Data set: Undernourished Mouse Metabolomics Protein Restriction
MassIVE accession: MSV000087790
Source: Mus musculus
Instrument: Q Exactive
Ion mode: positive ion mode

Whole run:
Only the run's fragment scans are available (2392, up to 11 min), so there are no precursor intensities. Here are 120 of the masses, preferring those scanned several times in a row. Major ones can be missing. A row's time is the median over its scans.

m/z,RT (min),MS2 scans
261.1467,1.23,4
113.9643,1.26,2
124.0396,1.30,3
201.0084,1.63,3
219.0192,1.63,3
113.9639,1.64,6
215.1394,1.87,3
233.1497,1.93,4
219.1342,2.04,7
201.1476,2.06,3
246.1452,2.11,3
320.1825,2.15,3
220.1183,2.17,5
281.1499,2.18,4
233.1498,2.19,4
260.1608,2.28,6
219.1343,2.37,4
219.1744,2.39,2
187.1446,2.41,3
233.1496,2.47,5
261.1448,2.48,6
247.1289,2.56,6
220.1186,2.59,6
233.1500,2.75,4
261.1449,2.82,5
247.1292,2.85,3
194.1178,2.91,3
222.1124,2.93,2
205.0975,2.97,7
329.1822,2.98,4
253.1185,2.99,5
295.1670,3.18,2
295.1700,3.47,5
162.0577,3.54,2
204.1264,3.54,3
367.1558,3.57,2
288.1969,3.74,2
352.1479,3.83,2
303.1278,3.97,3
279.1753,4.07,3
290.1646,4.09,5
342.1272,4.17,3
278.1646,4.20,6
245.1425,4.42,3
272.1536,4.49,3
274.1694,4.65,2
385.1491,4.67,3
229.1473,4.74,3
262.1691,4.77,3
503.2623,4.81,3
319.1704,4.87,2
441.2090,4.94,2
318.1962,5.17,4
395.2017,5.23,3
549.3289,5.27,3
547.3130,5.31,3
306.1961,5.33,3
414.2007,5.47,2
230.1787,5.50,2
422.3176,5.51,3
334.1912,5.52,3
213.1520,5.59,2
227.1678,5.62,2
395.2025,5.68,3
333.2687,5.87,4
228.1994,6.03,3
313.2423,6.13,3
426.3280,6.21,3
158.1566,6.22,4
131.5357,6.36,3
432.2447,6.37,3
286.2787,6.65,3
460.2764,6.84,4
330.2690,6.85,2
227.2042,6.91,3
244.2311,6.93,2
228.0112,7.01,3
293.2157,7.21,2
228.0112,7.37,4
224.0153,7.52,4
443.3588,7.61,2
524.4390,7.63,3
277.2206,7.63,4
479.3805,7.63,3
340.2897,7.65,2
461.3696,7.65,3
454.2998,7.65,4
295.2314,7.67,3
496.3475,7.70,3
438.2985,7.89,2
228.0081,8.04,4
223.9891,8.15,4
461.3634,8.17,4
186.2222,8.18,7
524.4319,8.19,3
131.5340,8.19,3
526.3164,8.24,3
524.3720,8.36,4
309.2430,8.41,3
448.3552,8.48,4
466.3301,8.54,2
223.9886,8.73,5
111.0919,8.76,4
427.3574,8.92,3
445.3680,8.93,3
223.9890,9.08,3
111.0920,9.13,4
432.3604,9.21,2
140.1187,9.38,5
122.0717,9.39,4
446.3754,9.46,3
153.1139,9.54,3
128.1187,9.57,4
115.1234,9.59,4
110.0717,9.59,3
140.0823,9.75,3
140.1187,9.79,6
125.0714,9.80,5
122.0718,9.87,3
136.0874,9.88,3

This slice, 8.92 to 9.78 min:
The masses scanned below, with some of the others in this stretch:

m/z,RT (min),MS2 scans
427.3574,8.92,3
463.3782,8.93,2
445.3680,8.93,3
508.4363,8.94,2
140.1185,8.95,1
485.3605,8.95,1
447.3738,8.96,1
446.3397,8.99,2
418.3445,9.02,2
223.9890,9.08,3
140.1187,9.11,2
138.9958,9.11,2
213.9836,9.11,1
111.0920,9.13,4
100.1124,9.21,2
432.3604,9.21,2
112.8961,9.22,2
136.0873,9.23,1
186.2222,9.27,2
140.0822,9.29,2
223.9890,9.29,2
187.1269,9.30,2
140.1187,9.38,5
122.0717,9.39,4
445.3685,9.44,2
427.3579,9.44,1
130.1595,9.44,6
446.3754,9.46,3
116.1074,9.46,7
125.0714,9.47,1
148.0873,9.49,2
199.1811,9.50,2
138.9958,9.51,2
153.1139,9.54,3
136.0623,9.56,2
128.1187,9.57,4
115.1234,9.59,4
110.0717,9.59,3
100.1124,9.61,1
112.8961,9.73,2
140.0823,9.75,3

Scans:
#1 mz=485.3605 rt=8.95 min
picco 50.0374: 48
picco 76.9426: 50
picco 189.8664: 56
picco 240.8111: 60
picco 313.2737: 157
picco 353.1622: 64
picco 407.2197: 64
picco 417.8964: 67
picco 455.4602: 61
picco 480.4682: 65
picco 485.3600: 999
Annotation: Composition C29H50NaO4+; not identified further. This ion alone may not settle the call.

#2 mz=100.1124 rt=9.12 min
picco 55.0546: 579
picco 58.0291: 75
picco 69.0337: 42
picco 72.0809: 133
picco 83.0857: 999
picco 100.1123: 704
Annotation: Composition C6H14N+; not identified further. Confidence 1.00. Likely class: Organonitrogen compounds.
Peak assignments: 100.1123 precursor | 83.0857 C6H11+ (NH3 lost) | 72.0809 C4H10N+ (C2H4 lost) | 55.0546 C4H7+ (C2H7N lost)

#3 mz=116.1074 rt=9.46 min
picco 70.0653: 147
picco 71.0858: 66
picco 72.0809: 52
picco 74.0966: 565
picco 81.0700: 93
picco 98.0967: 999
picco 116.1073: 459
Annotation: Composition C6H14NO+; not identified further. Confidence 1.00.
Peak assignments: 116.1073 precursor | 98.0967 C6H12N+ (H2O lost) | 81.0700 C6H9+ (H2O + NH3 lost) | 74.0966 C4H12N+ (C2H2O lost) | 72.0809 C4H10N+ (C2H4O lost) | 71.0858 C5H11+ (CH3NO lost) | 70.0653 C4H8N+ (C2H6O lost)

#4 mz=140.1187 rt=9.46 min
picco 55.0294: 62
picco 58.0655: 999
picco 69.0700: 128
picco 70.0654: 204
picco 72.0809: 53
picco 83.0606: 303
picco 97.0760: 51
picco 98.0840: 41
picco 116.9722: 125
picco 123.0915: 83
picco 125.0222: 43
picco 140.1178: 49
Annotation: Likely formula C7H13N3 ([M+H]+, ion C7H14N3+). Confidence 0.95.
Chance of each structure for C7H13N3 [M+H]+: Triazabicyclodecene, C1CN=C2NCCCN2C1 23% | something else 77%
Peak assignments: 140.1178 precursor | 123.0915 C7H11N2+ (NH3 lost) | 97.0760 C5H9N2+ (C2H5N lost) | 83.0606 C4H7N2+ (C3H7N lost) | 72.0809 C4H10N+ (C3H4N2 lost) | 70.0654 C4H8N+ (C3H6N2 lost) | 69.0700 C5H9+ (C2H5N3 lost) | 58.0655 C3H8N+ (C4H6N2 lost) | 55.0294 C2H3N2+ (C5H11N lost)

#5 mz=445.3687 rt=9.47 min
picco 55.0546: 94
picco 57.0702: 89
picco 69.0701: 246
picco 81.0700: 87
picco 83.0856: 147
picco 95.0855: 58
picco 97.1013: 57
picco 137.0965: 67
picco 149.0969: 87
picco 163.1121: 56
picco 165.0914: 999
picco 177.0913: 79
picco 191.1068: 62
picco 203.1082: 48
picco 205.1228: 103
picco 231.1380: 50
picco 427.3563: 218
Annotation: Composition C29H49O3+; not identified further. Confidence 1.00. Likely class: Prenol lipids.
Peak assignments: 427.3563 C29H47O2+ (H2O lost) | 231.1380 C15H19O2+ | 205.1228 C13H17O2+ | 203.1082 C13H15O2+ | 191.1068 C12H15O2+ | 177.0913 C11H13O2+ | 165.0914 C10H13O2+ | 163.1121 C11H15O+ | 149.0969 C10H13O+ | 137.0965 C9H13O+ | 97.1013 C7H13+ | 95.0855 C7H11+ | 83.0856 C6H11+ | 81.0700 C6H9+ | 69.0701 C5H9+ | 57.0702 C4H9+ | 55.0546 C4H7+

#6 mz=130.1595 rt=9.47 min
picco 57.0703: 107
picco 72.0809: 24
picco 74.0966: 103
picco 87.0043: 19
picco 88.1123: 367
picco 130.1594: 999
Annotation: Composition C8H20N+; not identified further. Confidence 1.00.
Peak assignments: 130.1594 precursor | 88.1123 C5H14N+ (C3H6 lost) | 74.0966 C4H12N+ (C4H8 lost) | 72.0809 C4H10N+ (C4H10 lost) | 57.0703 C4H9+ (C4H11N lost)

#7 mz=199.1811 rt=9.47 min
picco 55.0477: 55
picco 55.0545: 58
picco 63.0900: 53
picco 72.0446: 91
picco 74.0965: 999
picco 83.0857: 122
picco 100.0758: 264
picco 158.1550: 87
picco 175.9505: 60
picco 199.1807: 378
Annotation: Likely formula C11H22N2O ([M+H]+, ion C11H23N2O+). Confidence 0.95.
Chance of each structure for C11H22N2O [M+H]+: 3-cyclohexyl-1,1-diethylurea, CCN(CC)C(=O)NC1CCCCC1 20% | something else 80%
Peak assignments: 199.1807 precursor | 158.1550 C9H20NO+ (C2H3N lost) | 100.0758 C5H10NO+ (C6H13N lost) | 83.0857 C6H11+ | 74.0965 C4H12N+ | 72.0446 C3H6NO+ | 55.0545 C4H7+

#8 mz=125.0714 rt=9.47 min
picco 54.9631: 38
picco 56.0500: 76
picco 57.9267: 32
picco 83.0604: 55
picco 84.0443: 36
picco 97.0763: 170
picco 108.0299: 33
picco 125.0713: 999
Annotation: Likely formula C6H8N2O ([M+H]+, ion C6H9N2O+). Confidence 0.92.
Peak assignments: 125.0713 precursor | 97.0763 C5H9N2+ (CO lost) | 84.0443 C4H6NO+ (C2H3N lost) | 83.0604 C4H7N2+ (C2H2O lost) | 56.0500 C3H6N+ (C3H3NO lost)

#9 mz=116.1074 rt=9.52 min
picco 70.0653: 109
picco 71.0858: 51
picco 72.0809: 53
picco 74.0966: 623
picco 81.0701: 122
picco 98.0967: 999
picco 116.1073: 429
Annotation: Composition C6H14NO+; not identified further. Confidence 1.00.
Peak assignments: 116.1073 precursor | 98.0967 C6H12N+ (H2O lost) | 81.0701 C6H9+ (H2O + NH3 lost) | 74.0966 C4H12N+ (C2H2O lost) | 72.0809 C4H10N+ (C2H4O lost) | 71.0858 C5H11+ (CH3NO lost) | 70.0653 C4H8N+ (C2H6O lost)

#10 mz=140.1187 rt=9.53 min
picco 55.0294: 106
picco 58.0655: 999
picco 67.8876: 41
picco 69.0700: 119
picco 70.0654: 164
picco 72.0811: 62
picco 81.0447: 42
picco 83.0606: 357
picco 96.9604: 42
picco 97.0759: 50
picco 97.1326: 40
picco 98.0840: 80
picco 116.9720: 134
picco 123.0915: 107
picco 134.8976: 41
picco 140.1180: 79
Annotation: Likely formula C7H13N3 ([M+H]+, ion C7H14N3+). Confidence 0.94.
Chance of each structure for C7H13N3 [M+H]+: Triazabicyclodecene, C1CN=C2NCCCN2C1 23% | something else 77%
Peak assignments: 140.1180 precursor | 123.0915 C7H11N2+ (NH3 lost) | 97.0759 C5H9N2+ (C2H5N lost) | 83.0606 C4H7N2+ (C3H7N lost) | 81.0447 C4H5N2+ (C3H9N lost) | 72.0811 C4H10N+ (C3H4N2 lost) | 70.0654 C4H8N+ (C3H6N2 lost) | 69.0700 C5H9+ (C2H5N3 lost) | 58.0655 C3H8N+ (C4H6N2 lost) | 55.0294 C2H3N2+ (C5H11N lost)

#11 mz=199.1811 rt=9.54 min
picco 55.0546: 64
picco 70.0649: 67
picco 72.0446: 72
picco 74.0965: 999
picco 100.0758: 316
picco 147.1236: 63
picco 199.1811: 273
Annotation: Likely formula C11H22N2O ([M+H]+, ion C11H23N2O+). Confidence 0.95. Likely class: Organic carbonic acids and derivatives.
Chance of each structure for C11H22N2O [M+H]+: 3-cyclohexyl-1,1-diethylurea, CCN(CC)C(=O)NC1CCCCC1 20% | something else 80%
Peak assignments: 199.1811 precursor | 100.0758 C5H10NO+ (C6H13N lost) | 74.0965 C4H12N+ | 72.0446 C3H6NO+ | 70.0649 C4H8N+ | 55.0546 C4H7+

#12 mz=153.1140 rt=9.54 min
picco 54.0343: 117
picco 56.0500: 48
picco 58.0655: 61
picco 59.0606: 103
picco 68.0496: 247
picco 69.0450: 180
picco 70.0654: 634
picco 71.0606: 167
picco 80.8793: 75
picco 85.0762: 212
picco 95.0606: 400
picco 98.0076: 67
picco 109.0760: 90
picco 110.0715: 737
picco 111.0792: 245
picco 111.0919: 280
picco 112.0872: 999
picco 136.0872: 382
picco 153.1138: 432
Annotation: Composition C7H13N4+; not identified further. Confidence 0.98.
Peak assignments: 153.1138 precursor | 136.0872 C7H10N3+ (NH3 lost) | 112.0872 C5H10N3+ (C2H3N lost) | 111.0919 C6H11N2+ (CH2N2 lost) | 110.0715 C5H8N3+ (C2H5N lost) | 109.0760 C6H9N2+ (CH4N2 lost) | 95.0606 C5H7N2+ (C2H6N2 lost) | 85.0762 C4H9N2+ (C3H4N2 lost) | 71.0606 C3H7N2+ (C4H6N2 lost) | 70.0654 C4H8N+ (C3H5N3 lost) | 69.0450 C3H5N2+ (C4H8N2 lost) | 68.0496 C4H6N+ (C3H7N3 lost) | 59.0606 C2H7N2+ (C5H6N2 lost) | 58.0655 C3H8N+ (C4H5N3 lost) | 56.0500 C3H6N+ (C4H7N3 lost) | 54.0343 C3H4N+ (C4H9N3 lost)

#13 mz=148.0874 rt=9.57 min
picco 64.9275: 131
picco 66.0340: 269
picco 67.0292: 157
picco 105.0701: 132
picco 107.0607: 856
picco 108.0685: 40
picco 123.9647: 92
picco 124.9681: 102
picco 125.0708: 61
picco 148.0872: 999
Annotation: Composition C8H10N3+; not identified further. Confidence 1.00.
Peak assignments: 148.0872 precursor | 107.0607 C6H7N2+ (C2H3N lost) | 67.0292 C3H3N2+ (C5H7N lost) | 66.0340 C4H4N+ (C4H6N2 lost)

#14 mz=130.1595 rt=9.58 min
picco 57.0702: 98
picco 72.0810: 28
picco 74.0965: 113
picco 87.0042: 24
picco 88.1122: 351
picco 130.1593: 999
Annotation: Composition C8H20N+; not identified further. Confidence 1.00.
Peak assignments: 130.1593 precursor | 88.1122 C5H14N+ (C3H6 lost) | 74.0965 C4H12N+ (C4H8 lost) | 72.0810 C4H10N+ (C4H10 lost) | 57.0702 C4H9+ (C4H11N lost)

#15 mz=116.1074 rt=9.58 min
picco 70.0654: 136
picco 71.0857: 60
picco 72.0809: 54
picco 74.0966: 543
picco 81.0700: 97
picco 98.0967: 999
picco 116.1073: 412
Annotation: Composition C6H14NO+; not identified further. Confidence 1.00.
Peak assignments: 116.1073 precursor | 98.0967 C6H12N+ (H2O lost) | 81.0700 C6H9+ (H2O + NH3 lost) | 74.0966 C4H12N+ (C2H2O lost) | 72.0809 C4H10N+ (C2H4O lost) | 71.0857 C5H11+ (CH3NO lost) | 70.0654 C4H8N+ (C2H6O lost)

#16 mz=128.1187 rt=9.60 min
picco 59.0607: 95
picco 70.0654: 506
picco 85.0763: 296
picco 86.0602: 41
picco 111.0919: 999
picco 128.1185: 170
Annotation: Likely formula C6H13N3 ([M+H]+, ion C6H14N3+). Confidence 0.91.
Chance of each structure for C6H13N3 [M+H]+: 2-(2-methyl-4,5-dihydroimidazol-1-yl)ethanamine, CC1=NCCN1CCN 23% | (2-methyl-1,4,5,6-tetrahydropyrimidin-6-yl)methanamine, CC1=NCCC(CN)N1 6% | 2,6-dimethyl-1,4,5,6-tetrahydropyrimidin-4-amine, CC1=NC(N)CC(C)N1 4% | something else 67%
Peak assignments: 128.1185 precursor | 111.0919 C6H11N2+ (NH3 lost) | 85.0763 C4H9N2+ (C2H5N lost) | 70.0654 C4H8N+ (C2H6N2 lost) | 59.0607 C2H7N2+ (C4H7N lost)

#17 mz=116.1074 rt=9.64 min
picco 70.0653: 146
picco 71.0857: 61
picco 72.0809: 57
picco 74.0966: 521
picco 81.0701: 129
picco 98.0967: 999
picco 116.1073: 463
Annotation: Composition C6H14NO+; not identified further. Confidence 1.00.
Peak assignments: 116.1073 precursor | 98.0967 C6H12N+ (H2O lost) | 81.0701 C6H9+ (H2O + NH3 lost) | 74.0966 C4H12N+ (C2H2O lost) | 72.0809 C4H10N+ (C2H4O lost) | 71.0857 C5H11+ (CH3NO lost) | 70.0653 C4H8N+ (C2H6O lost)

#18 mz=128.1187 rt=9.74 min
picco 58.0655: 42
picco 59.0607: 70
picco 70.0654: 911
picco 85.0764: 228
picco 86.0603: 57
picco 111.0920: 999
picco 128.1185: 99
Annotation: Likely formula C6H13N3 ([M+H]+, ion C6H14N3+). Confidence 0.91.
Chance of each structure for C6H13N3 [M+H]+: 2-(2-methyl-4,5-dihydroimidazol-1-yl)ethanamine, CC1=NCCN1CCN 23% | (2-methyl-1,4,5,6-tetrahydropyrimidin-6-yl)methanamine, CC1=NCCC(CN)N1 6% | 2,6-dimethyl-1,4,5,6-tetrahydropyrimidin-4-amine, CC1=NC(N)CC(C)N1 4% | something else 67%
Peak assignments: 128.1185 precursor | 111.0920 C6H11N2+ (NH3 lost) | 85.0764 C4H9N2+ (C2H5N lost) | 70.0654 C4H8N+ (C2H6N2 lost) | 59.0607 C2H7N2+ (C4H7N lost) | 58.0655 C3H8N+ (C3H6N2 lost)

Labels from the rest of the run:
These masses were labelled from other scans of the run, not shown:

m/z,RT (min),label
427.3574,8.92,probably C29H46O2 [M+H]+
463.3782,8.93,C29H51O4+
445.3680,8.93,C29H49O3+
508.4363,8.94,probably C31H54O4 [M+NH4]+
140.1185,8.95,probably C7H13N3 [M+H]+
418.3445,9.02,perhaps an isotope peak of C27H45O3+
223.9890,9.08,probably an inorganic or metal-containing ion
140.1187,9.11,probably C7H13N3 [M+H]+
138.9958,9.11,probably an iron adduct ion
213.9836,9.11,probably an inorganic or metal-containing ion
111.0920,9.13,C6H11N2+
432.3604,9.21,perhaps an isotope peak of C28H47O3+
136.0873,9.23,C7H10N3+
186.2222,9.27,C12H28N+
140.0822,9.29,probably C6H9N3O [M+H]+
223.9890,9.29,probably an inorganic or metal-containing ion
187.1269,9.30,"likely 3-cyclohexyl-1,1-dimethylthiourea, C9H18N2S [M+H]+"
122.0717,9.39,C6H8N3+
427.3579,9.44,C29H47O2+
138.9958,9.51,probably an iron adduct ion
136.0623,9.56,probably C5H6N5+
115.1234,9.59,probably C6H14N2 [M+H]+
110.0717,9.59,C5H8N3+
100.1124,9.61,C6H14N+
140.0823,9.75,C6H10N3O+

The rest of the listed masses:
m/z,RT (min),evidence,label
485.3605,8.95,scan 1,probably C29H50NaO4+
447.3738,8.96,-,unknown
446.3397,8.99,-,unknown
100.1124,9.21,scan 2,C6H14N+
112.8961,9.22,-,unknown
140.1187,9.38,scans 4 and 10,probably C7H13N3 [M+H]+
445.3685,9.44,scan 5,C29H49O3+
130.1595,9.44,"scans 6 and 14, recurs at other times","C8H20N+ (perhaps background, or a peak's tail)"
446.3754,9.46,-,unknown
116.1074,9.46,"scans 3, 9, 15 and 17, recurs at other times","C6H14NO+ (perhaps background, or a peak's tail)"
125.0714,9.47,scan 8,probably C6H8N2O [M+H]+
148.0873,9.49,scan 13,C8H10N3+
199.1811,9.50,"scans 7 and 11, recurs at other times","probably C11H22N2O [M+H]+ (perhaps background, or a peak's tail)"
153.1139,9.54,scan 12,C7H13N4+
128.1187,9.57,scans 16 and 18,probably C6H13N3 [M+H]+
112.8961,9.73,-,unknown